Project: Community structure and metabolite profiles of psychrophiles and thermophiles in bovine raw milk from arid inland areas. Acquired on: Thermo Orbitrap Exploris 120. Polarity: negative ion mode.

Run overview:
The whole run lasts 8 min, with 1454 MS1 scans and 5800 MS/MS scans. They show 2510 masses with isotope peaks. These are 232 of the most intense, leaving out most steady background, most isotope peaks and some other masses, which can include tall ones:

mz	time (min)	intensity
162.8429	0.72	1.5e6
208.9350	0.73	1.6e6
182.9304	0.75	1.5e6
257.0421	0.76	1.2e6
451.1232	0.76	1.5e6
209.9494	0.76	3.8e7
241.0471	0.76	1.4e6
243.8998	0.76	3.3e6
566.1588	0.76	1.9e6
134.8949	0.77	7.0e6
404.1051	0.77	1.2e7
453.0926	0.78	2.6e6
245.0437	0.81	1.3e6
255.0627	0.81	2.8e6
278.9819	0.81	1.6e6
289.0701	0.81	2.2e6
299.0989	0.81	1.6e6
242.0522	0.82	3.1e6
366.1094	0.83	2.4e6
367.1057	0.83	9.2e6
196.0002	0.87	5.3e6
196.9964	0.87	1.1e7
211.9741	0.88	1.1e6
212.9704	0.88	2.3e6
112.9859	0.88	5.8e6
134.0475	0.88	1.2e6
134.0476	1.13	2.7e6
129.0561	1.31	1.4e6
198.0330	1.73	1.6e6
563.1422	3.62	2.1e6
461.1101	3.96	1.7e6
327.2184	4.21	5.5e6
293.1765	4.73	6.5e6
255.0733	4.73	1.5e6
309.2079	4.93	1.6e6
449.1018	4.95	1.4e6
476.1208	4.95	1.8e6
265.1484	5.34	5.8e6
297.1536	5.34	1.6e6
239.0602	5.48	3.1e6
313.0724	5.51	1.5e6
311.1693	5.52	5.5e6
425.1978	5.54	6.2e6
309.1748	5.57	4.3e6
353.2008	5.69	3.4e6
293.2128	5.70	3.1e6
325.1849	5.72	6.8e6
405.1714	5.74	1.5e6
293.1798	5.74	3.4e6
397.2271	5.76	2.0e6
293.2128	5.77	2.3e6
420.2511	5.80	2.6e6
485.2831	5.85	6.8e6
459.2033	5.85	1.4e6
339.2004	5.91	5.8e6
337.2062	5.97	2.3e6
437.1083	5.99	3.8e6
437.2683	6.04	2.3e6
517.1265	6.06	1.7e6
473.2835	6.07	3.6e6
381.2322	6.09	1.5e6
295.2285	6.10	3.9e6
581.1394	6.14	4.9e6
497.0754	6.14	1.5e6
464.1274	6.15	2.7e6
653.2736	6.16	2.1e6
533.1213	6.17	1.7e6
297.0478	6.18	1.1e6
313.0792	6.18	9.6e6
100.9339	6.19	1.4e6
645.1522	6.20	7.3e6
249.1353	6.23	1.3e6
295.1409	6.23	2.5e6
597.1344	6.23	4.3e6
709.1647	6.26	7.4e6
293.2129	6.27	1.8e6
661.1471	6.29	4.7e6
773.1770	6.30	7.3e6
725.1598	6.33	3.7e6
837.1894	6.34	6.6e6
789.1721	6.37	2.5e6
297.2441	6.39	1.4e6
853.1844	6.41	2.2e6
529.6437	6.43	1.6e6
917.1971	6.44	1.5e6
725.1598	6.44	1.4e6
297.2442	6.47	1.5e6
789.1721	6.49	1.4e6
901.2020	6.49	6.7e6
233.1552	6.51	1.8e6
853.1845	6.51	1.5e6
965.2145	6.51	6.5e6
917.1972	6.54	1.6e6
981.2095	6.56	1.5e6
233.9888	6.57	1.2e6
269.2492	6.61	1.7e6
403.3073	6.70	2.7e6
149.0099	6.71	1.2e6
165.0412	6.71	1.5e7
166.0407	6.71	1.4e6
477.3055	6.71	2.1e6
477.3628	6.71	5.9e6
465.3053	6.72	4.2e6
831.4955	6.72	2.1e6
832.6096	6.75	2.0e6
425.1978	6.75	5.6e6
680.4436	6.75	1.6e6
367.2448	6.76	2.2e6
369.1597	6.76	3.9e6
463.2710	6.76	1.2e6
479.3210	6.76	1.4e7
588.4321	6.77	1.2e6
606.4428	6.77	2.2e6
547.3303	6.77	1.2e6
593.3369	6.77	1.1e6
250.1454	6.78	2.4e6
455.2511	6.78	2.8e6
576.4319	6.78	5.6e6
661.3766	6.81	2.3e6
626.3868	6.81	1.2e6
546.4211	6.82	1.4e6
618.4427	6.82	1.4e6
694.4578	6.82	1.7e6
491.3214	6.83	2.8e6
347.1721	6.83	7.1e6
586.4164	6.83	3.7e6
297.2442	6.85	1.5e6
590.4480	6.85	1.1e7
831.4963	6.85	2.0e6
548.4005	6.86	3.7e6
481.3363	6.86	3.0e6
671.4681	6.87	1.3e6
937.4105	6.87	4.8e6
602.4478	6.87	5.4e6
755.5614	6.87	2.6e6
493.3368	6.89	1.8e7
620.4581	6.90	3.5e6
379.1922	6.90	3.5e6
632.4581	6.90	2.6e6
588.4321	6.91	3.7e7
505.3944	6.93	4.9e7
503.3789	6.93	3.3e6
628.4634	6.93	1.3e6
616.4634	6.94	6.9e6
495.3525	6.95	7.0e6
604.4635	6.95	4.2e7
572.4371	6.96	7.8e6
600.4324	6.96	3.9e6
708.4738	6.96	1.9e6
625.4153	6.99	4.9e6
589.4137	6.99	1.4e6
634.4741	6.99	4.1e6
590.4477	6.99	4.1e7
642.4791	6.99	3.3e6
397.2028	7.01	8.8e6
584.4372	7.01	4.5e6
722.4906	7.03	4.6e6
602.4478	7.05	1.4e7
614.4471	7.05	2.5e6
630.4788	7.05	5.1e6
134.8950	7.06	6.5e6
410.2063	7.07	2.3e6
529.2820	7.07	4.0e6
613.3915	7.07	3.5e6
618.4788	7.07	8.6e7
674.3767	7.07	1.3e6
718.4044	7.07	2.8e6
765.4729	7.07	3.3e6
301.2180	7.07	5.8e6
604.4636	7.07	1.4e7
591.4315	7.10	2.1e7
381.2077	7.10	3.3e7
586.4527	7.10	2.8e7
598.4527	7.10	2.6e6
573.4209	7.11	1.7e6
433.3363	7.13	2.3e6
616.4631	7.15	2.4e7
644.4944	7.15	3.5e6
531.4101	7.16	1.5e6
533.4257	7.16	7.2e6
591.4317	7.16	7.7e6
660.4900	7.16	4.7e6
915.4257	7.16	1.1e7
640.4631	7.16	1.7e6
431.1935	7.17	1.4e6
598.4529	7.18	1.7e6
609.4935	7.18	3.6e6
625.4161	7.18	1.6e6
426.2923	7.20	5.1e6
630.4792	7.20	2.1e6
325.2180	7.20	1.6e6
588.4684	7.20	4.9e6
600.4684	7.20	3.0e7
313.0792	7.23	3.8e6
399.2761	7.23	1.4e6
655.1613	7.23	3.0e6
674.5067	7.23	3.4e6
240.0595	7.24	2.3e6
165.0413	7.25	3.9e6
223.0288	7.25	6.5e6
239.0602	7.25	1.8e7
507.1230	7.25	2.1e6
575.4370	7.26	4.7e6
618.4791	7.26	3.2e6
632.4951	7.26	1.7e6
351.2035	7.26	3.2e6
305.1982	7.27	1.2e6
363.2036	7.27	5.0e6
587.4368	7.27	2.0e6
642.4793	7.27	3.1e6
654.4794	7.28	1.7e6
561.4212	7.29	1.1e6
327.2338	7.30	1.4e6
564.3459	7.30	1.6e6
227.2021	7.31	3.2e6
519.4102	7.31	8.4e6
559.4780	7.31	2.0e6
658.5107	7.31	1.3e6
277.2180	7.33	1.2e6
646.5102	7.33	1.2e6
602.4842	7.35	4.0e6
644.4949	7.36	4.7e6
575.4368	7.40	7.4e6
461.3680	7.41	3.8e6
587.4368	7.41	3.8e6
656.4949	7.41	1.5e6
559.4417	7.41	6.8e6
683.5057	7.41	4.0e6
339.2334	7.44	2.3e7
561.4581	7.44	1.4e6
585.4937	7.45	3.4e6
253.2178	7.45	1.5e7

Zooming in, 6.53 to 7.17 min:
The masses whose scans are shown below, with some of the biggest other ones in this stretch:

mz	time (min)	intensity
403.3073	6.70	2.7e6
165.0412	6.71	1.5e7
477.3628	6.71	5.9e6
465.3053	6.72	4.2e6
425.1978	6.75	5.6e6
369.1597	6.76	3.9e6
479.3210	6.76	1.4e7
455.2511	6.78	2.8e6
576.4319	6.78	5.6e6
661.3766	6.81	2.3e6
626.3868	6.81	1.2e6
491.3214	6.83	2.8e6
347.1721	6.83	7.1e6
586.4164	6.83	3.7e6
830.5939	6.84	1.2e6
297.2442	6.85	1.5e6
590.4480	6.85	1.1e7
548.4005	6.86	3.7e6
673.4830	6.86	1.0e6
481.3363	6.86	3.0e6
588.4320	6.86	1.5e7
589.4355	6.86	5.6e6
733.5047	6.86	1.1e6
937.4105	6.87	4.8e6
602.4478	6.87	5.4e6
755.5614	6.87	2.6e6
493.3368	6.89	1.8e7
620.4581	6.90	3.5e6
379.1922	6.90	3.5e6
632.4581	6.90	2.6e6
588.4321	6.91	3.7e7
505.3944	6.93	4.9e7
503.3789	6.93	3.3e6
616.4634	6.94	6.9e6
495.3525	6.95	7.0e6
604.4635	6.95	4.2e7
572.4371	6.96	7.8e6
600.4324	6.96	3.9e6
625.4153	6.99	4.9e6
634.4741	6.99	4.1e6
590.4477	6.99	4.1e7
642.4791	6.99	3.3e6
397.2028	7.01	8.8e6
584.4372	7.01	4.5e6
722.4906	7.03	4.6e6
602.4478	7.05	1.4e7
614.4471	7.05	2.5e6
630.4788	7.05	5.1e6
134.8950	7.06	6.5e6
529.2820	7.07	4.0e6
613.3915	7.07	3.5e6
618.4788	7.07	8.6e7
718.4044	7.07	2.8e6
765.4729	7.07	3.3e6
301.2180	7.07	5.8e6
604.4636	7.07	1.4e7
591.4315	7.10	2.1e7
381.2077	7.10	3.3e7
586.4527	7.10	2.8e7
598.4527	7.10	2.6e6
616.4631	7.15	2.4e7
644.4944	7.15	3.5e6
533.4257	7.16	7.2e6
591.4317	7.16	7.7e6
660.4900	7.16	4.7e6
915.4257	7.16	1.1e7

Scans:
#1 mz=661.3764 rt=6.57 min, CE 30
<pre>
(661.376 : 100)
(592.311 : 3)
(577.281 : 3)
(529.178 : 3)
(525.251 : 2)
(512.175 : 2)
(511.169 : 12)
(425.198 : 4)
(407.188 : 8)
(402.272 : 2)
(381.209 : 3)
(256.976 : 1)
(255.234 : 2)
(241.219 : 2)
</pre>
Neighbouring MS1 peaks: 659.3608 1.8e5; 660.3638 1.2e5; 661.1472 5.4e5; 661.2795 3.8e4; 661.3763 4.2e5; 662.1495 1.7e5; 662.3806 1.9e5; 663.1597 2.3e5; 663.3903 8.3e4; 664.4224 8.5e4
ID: Ion formula probably C40H53O8-. Confidence 0.59. The spectrum may be mixed.
Peak assignments:
- 241.219 C15H29O2-
- 255.234 C16H31O2-
- 381.209 C24H29O4-
- 407.188 C25H27O5-
- 425.198 C25H29O6-
- 525.251 C30H37O8-
- 577.281 C34H41O8-
- 661.376 precursor

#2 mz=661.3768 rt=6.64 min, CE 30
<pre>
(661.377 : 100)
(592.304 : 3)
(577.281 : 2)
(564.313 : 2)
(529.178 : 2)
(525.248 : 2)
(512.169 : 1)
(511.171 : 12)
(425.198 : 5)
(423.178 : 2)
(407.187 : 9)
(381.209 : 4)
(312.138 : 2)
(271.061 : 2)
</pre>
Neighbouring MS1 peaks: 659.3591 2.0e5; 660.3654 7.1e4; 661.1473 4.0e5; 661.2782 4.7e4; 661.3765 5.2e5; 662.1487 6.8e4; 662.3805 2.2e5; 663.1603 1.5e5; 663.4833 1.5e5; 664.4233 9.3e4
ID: Ion formula probably C40H53O8-. Confidence 0.59.
Peak assignments:
- 271.061 C15H11O5-
- 312.138 C19H20O4-•
- 381.209 C24H29O4-
- 407.187 C25H27O5-
- 425.198 C25H29O6-
- 577.281 C34H41O8-
- 592.304 C35H44O8-•
- 661.377 precursor

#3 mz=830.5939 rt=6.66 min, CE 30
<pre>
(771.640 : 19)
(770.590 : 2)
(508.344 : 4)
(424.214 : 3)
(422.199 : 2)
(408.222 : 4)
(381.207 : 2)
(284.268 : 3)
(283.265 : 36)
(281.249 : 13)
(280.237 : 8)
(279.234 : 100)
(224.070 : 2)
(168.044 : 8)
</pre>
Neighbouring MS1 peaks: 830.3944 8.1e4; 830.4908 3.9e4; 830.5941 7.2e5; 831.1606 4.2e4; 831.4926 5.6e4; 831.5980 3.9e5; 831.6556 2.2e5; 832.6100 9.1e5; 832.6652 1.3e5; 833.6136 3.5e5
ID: Likely formula C44H84NO8P ([M+HCOO]-, ion C45H85NO10P-). Confidence 0.96. Likely class: Glycerophospholipids.
Peak assignments:
- 168.044 C4H11NO4P-
- 279.234 C18H31O2-
- 281.249 C18H33O2-
- 283.265 C18H35O2-
- 508.344 C25H51NO7P-

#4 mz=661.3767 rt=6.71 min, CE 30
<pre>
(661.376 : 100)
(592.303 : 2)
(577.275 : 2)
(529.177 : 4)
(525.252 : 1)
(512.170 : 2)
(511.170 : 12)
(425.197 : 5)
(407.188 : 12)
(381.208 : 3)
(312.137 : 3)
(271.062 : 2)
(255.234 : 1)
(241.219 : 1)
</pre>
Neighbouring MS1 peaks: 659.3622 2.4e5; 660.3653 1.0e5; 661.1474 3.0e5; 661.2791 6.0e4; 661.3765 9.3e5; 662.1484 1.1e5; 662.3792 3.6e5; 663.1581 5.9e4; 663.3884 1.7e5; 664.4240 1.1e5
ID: Ion formula probably C40H53O8-. Confidence 0.59.
Peak assignments:
- 241.219 C15H29O2-
- 255.234 C16H31O2-
- 271.062 C15H11O5-
- 312.137 C19H20O4-•
- 381.208 C24H29O4-
- 407.188 C25H27O5-
- 425.197 C25H29O6-
- 525.252 C30H37O8-
- 661.376 precursor

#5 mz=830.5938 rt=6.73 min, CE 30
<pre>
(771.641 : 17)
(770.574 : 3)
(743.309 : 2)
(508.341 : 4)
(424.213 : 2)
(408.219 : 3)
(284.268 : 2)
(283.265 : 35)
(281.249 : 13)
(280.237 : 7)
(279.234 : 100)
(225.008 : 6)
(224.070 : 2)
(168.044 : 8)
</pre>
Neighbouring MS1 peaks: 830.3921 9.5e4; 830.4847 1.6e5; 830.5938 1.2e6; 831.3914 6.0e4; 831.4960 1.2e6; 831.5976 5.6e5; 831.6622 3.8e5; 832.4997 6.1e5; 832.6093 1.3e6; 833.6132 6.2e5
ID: Likely formula C44H84NO8P ([M+HCOO]-, ion C45H85NO10P-). Confidence 0.95.
Peak assignments:
- 168.044 C4H11NO4P-
- 279.234 C18H31O2-
- 281.249 C18H33O2-
- 283.265 C18H35O2-
- 508.341 C25H51NO7P-

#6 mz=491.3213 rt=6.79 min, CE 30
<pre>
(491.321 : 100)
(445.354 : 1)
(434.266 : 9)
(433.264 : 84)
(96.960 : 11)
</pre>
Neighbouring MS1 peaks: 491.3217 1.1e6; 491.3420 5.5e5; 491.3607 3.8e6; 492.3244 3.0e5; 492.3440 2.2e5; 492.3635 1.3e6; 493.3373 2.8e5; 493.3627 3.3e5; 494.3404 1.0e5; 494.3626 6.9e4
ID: Ion formula probably C29H47O4S-. Another ion of the same compound would help confirm this. The spectrum may be mixed.

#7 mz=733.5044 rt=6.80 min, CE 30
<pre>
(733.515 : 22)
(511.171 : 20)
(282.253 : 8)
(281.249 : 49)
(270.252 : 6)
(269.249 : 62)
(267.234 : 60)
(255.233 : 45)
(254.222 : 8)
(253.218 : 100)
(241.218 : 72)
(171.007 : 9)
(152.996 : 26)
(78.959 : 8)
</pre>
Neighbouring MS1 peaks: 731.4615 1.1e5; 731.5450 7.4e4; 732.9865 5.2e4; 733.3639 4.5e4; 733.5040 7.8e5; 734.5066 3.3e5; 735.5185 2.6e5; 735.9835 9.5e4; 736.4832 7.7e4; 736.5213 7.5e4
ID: Fragments are those of a phosphatidylglycerol (or its isomer BMP). Mass fits PG 33:1, C39H75O10P, as [M-H]-.
Peak assignments:
- 78.959 O3P-
- 152.996 C3H6O5P-
- 171.007 C3H8O6P-
- 241.218 C15H29O2-
- 253.218 C16H29O2-
- 255.233 C16H31O2-
- 267.234 C17H31O2-
- 269.249 C17H33O2-
- 281.249 C18H33O2-

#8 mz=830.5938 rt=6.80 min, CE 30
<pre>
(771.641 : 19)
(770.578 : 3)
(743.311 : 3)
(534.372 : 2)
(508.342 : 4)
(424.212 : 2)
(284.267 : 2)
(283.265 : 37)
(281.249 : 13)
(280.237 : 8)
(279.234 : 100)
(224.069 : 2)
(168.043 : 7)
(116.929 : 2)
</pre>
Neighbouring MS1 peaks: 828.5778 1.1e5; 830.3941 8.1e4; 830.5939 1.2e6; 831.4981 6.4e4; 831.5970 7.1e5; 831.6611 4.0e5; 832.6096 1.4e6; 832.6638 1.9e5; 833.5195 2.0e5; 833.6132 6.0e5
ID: Likely formula C44H84NO8P ([M+HCOO]-, ion C45H85NO10P-). Confidence 0.96.
Peak assignments:
- 168.043 C4H11NO4P-
- 279.234 C18H31O2-
- 281.249 C18H33O2-
- 283.265 C18H35O2-
- 508.342 C25H51NO7P-

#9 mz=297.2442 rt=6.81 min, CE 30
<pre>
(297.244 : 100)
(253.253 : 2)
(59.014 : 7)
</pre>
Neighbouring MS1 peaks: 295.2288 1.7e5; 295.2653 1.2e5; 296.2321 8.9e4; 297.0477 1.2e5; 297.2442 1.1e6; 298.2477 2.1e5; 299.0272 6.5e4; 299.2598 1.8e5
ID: Composition C18H33O3-; not identified further. This scan alone may not settle the call. Confidence 0.98.
Peak assignments:
- 59.014 C2H3O2-
- 297.244 precursor

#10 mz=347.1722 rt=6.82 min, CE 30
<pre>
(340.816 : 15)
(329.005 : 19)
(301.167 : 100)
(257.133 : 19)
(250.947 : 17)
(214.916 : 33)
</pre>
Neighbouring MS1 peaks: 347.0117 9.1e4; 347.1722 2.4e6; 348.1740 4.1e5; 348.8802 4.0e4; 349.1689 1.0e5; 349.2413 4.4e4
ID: Ion formula probably C16H27O8-.

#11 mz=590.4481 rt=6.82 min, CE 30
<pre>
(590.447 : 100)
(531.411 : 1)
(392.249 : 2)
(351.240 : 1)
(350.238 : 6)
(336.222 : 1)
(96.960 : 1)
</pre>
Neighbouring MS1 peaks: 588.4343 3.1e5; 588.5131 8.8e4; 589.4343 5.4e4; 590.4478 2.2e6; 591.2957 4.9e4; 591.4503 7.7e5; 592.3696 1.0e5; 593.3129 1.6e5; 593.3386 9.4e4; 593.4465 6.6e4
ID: Likely formula C32H65NO6S ([M-H]-, ion C32H64NO6S-). Confidence 0.92.
Peak assignments:
- 96.960 HO4S-
- 336.222 C16H34NO4S-
- 350.238 C17H36NO4S-
- 392.249 C19H38NO5S-
- 531.411 C30H59O5S-
- 590.447 precursor

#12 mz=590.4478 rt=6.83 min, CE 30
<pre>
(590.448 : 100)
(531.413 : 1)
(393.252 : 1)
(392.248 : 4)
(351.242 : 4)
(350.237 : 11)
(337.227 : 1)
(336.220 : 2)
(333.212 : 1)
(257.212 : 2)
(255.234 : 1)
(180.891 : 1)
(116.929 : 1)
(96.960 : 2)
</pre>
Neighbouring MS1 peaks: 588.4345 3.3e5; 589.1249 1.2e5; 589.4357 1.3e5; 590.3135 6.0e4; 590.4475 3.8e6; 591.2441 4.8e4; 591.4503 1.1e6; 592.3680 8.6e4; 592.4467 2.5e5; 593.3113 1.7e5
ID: Ion formula probably C32H64NO6S-. Confidence 0.68.
Peak assignments:
- 96.960 HO4S-
- 255.234 C16H31O2-
- 257.212 C15H29O3-
- 333.212 C17H33O4S-
- 350.237 C17H36NO4S-
- 392.248 C19H38NO5S-
- 590.448 precursor
Candidates for C32H65NO6S [M-H]-, with the chance of each:
- CC(C)CCCCCCCCCCCC(O)C(CS(=O)(=O)O)NC(=O)C(O)CCCCCCCCCCC(C)C (8%)
- CCCCCCCCCCCCCCC(O)C(CS(=O)(=O)O)NC(=O)C(O)CCCCCCCCCCCCC (4%)
- not listed (88%)

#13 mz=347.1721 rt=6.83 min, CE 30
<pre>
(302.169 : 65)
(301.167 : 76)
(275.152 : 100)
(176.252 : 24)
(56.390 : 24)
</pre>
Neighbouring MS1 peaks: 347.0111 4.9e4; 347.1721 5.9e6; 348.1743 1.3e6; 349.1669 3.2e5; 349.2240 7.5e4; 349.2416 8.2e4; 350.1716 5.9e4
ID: Ion formula probably C16H27O8-. This scan alone may not settle the call.

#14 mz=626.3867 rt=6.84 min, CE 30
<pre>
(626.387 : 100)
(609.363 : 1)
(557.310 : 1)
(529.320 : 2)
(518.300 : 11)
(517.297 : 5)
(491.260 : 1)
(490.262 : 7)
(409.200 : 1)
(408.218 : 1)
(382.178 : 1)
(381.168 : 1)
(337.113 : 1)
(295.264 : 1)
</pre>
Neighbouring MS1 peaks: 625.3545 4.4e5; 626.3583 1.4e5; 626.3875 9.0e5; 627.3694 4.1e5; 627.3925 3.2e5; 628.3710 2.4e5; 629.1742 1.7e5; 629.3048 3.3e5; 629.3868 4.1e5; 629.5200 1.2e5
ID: Tentative formulas, best first: C32H56N3O7S-, score 0.25. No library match.

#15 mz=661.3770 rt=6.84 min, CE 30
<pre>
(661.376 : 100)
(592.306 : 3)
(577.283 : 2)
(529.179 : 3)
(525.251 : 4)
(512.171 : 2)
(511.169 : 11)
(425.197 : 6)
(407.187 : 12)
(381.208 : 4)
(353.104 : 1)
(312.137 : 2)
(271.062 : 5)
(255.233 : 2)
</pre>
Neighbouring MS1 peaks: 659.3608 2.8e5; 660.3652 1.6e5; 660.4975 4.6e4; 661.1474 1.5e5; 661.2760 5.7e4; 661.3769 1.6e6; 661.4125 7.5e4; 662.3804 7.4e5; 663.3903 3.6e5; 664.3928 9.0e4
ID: Ion formula probably C40H53O8-. Confidence 0.59.
Peak assignments:
- 255.233 C16H31O2-
- 271.062 C15H11O5-
- 312.137 C19H20O4-•
- 353.104 C20H17O6-
- 381.208 C24H29O4-
- 407.187 C25H27O5-
- 425.197 C25H29O6-
- 525.251 C30H37O8-
- 577.283 C34H41O8-
- 592.306 C35H44O8-•
- 661.376 precursor

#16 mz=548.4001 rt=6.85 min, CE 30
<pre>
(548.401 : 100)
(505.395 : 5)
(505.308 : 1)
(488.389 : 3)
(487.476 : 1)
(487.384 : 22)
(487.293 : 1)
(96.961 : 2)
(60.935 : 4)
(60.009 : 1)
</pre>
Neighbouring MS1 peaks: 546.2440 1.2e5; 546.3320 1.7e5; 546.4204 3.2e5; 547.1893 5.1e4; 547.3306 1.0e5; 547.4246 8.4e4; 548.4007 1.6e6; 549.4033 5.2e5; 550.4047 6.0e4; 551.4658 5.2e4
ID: Neutral losses: HNCO to 505.395. Tentative formulas, best first: C29H58NO6S-, score 0.64. If C29H58NO6S-: assigned ions: 505.395 C28H57O5S-, 487.384 C28H55O4S-, 96.961 HO4S-. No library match.

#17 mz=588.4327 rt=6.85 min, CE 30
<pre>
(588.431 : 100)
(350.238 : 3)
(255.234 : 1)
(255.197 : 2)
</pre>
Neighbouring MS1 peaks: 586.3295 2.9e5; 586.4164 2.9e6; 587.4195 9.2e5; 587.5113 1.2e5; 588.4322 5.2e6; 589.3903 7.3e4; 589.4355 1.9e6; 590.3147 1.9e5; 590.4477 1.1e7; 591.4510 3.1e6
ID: Ion formula probably C32H62NO6S-. Confidence 0.71.
Peak assignments:
- 255.197 C15H27O3-
- 255.234 C16H31O2-
- 350.238 C17H36NO4S-
- 588.431 precursor
Candidates for C32H63NO6S [M-H]-, with the chance of each:
- CCCCCC=CCCCCCCC(O)C(=O)NC(CS(=O)(=O)O)C(O)CCCCCCCCCCCCCC (26%)
- CC(C)CCCCCCCCCC=CC(O)C(CS(=O)(=O)O)NC(=O)C(O)CCCCCCCCCCC(C)C (5%)
- not listed (69%)

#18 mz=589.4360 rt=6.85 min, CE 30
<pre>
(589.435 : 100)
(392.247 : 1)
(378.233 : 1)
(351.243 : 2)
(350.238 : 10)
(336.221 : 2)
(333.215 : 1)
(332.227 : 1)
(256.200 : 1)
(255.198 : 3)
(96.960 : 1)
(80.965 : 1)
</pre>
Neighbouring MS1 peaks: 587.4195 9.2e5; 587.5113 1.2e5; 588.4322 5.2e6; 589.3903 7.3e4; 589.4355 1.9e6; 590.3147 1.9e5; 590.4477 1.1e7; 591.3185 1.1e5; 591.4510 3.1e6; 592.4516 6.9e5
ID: Likely formula C32H63NO6S ([M-H]-, ion C32H62NO6S-). The selected precursor is its M+1 isotope peak. Confidence 0.87.

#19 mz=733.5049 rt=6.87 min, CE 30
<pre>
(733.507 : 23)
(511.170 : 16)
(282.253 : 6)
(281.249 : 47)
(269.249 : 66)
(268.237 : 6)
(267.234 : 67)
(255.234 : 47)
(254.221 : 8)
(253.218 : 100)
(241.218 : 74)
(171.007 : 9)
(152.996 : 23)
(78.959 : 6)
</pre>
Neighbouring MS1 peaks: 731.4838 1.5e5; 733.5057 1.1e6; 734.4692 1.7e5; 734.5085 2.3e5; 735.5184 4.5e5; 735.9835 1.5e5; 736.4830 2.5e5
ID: phosphatidylglycerol (or its isomer BMP); PG 33:1; C39H75O10P; [M-H]-.
Peak assignments:
- 78.959 O3P-
- 152.996 C3H6O5P-
- 171.007 C3H8O6P-
- 241.218 C15H29O2-
- 253.218 C16H29O2-
- 255.234 C16H31O2-
- 267.234 C17H31O2-
- 269.249 C17H33O2-
- 281.249 C18H33O2-
- 733.507 precursor

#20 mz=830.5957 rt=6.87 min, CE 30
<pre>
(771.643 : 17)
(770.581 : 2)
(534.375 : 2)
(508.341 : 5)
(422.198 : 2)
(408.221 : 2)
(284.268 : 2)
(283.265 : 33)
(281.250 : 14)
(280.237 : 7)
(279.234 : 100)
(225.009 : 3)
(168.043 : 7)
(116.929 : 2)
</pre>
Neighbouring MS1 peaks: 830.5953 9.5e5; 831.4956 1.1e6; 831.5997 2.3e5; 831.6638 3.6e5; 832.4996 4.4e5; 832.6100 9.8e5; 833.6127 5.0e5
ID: Likely formula C44H84NO8P ([M+HCOO]-, ion C45H85NO10P-). Confidence 0.96.
Peak assignments:
- 168.043 C4H11NO4P-
- 279.234 C18H31O2-
- 281.250 C18H33O2-
- 283.265 C18H35O2-
- 508.341 C25H51NO7P-

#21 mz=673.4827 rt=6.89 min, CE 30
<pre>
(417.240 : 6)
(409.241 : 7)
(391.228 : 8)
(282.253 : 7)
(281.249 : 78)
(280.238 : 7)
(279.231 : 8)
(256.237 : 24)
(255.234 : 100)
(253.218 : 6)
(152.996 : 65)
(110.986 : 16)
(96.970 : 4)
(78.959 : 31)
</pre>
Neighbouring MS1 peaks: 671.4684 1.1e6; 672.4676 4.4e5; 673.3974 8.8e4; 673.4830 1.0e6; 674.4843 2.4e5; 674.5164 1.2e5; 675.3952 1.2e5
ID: phosphatidic acid; PA 16:0_18:1; C37H71O8P; [M-H]-.
Peak assignments:
- 78.959 O3P-
- 96.970 H2O4P-
- 110.986 CH4O4P-
- 152.996 C3H6O5P-
- 253.218 C16H29O2-
- 255.234 C16H31O2-
- 281.249 C18H33O2-
- 391.228 C19H36O6P-

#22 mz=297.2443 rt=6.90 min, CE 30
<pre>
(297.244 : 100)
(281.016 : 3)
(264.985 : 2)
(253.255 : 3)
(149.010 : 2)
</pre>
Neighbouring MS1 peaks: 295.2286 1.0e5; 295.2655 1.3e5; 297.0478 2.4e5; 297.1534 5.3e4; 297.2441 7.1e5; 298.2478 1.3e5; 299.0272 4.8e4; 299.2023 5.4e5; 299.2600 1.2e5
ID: Composition C18H33O3-; not identified further.

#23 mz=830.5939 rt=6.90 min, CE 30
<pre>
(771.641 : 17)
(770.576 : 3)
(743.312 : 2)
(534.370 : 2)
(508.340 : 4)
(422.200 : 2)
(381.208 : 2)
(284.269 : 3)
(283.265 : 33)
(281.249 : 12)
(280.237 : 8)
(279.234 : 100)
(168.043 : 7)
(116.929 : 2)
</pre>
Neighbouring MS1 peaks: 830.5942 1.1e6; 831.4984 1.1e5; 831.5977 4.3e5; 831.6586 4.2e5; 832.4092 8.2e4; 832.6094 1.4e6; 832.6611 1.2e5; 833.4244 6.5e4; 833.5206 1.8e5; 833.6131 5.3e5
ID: Likely formula C44H84NO8P ([M+HCOO]-, ion C45H85NO10P-). Confidence 0.96.
Peak assignments:
- 168.043 C4H11NO4P-
- 279.234 C18H31O2-
- 281.249 C18H33O2-
- 283.265 C18H35O2-

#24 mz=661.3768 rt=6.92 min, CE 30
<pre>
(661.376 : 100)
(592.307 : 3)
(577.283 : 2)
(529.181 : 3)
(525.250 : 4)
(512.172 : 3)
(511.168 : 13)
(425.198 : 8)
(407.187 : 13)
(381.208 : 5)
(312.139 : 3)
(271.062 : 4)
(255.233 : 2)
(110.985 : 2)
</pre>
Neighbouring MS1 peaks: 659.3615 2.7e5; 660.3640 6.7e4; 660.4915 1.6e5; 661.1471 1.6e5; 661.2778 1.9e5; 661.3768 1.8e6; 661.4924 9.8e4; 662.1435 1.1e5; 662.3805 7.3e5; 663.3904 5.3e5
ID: Ion formula probably C40H53O8-. Confidence 0.59.
Peak assignments:
- 255.233 C16H31O2-
- 271.062 C15H11O5-
- 381.208 C24H29O4-
- 407.187 C25H27O5-
- 425.198 C25H29O6-
- 525.250 C30H37O8-
- 577.283 C34H41O8-
- 592.307 C35H44O8-•
- 661.376 precursor

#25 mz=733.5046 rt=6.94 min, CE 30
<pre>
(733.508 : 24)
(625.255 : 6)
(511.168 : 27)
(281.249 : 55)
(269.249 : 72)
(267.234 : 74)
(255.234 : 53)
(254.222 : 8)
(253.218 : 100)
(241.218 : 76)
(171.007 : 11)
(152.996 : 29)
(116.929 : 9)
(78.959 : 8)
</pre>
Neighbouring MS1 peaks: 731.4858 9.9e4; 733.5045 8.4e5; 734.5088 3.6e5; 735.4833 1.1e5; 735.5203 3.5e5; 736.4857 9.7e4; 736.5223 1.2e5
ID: Level 3: PG 33:1 | C39H75O10P | [M-H]-. Sum composition; the individual chains are not resolved.
Peak assignments:
- 78.959 O3P-
- 152.996 C3H6O5P-
- 171.007 C3H8O6P-
- 241.218 C15H29O2-
- 253.218 C16H29O2-
- 255.234 C16H31O2-
- 267.234 C17H31O2-
- 269.249 C17H33O2-
- 281.249 C18H33O2-
- 733.508 precursor

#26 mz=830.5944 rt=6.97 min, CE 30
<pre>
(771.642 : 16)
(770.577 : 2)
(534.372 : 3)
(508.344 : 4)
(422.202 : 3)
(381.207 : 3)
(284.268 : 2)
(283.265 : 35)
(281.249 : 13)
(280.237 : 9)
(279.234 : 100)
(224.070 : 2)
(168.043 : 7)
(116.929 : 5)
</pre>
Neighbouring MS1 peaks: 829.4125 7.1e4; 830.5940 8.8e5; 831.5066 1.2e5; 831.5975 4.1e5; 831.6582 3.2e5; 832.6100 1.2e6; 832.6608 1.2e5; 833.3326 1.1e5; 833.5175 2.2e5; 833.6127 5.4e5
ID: Composition C45H85NO10P-; not identified further. Confidence 0.99.
Peak assignments:
- 168.043 C4H11NO4P-
- 279.234 C18H31O2-
- 281.249 C18H33O2-
- 283.265 C18H35O2-
- 508.344 C25H51NO7P-

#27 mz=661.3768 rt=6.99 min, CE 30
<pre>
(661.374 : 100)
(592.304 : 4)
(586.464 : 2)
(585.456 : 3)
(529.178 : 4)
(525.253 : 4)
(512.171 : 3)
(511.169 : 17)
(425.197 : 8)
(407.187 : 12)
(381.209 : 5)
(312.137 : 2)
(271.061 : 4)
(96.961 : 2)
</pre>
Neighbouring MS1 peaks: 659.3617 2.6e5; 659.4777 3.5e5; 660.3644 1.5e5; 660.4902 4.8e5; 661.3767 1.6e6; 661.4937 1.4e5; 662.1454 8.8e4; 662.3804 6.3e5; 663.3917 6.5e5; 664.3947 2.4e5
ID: Ion formula probably C40H53O8-. Confidence 0.59.
Peak assignments:
- 271.061 C15H11O5-
- 312.137 C19H20O4-•
- 381.209 C24H29O4-
- 407.187 C25H27O5-
- 425.197 C25H29O6-
- 592.304 C35H44O8-•
- 661.374 precursor

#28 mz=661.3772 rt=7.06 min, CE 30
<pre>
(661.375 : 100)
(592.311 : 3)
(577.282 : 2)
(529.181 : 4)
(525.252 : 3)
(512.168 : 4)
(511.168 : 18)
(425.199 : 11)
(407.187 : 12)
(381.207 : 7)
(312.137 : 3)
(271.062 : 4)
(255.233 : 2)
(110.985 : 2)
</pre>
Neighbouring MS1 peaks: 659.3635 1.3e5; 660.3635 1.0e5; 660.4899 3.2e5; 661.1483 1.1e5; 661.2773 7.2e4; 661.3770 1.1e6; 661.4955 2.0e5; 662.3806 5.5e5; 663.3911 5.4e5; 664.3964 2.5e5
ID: Ion formula probably C40H53O8-. Confidence 0.59.
Peak assignments:
- 255.233 C16H31O2-
- 271.062 C15H11O5-
- 312.137 C19H20O4-•
- 381.207 C24H29O4-
- 407.187 C25H27O5-
- 425.199 C25H29O6-
- 525.252 C30H37O8-
- 577.282 C34H41O8-
- 661.375 precursor

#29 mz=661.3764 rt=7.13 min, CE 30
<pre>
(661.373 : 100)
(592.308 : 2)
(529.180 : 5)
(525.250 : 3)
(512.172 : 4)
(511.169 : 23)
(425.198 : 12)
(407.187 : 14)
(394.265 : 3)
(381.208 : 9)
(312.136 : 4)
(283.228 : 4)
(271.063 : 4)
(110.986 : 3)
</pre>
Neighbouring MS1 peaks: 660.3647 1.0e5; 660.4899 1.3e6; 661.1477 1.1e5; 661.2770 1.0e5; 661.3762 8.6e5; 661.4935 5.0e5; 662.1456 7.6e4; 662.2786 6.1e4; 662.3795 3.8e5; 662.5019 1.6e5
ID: Ion formula probably C40H53O8-.

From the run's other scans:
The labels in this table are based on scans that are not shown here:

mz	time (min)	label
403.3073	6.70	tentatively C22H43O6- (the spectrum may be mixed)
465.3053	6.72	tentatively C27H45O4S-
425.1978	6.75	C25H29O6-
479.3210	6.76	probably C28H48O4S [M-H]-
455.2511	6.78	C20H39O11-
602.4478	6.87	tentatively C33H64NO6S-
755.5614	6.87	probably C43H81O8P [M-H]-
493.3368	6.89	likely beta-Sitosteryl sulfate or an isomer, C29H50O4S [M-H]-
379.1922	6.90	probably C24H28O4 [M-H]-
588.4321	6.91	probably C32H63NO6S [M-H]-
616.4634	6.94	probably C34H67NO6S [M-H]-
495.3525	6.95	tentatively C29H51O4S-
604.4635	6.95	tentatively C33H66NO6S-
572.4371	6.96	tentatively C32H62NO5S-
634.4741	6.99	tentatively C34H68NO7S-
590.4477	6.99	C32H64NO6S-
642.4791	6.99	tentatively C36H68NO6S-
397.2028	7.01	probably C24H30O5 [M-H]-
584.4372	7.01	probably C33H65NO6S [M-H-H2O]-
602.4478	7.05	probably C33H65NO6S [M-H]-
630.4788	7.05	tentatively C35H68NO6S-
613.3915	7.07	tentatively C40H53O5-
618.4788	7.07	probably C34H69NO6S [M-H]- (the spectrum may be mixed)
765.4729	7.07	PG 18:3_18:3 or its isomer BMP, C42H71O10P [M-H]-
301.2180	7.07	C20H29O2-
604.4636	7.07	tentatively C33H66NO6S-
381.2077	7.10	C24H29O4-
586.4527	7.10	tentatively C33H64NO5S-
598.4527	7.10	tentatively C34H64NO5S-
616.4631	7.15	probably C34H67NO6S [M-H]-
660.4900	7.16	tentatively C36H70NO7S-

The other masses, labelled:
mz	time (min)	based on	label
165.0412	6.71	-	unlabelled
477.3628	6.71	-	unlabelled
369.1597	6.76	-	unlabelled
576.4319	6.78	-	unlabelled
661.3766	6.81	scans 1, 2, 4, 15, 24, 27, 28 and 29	tentatively C40H53O8- (the spectrum may be mixed)
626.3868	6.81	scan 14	unlabelled
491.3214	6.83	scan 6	tentatively C29H47O4S- (the spectrum may be mixed)
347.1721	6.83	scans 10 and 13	tentatively C16H27O8-
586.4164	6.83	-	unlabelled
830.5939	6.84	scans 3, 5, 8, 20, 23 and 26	probably C44H84NO8P [M+HCOO]-
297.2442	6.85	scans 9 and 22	probably C18H33O3-
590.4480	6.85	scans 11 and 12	probably C32H65NO6S [M-H]-
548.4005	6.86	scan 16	unlabelled
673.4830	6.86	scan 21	PA 16:0_18:1, C37H71O8P [M-H]-
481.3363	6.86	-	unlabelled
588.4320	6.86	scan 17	tentatively C32H62NO6S-
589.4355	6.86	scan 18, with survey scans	probably an isotope peak of 588.4320
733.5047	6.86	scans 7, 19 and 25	PG 33:1 or its isomer BMP, C39H75O10P [M-H]-
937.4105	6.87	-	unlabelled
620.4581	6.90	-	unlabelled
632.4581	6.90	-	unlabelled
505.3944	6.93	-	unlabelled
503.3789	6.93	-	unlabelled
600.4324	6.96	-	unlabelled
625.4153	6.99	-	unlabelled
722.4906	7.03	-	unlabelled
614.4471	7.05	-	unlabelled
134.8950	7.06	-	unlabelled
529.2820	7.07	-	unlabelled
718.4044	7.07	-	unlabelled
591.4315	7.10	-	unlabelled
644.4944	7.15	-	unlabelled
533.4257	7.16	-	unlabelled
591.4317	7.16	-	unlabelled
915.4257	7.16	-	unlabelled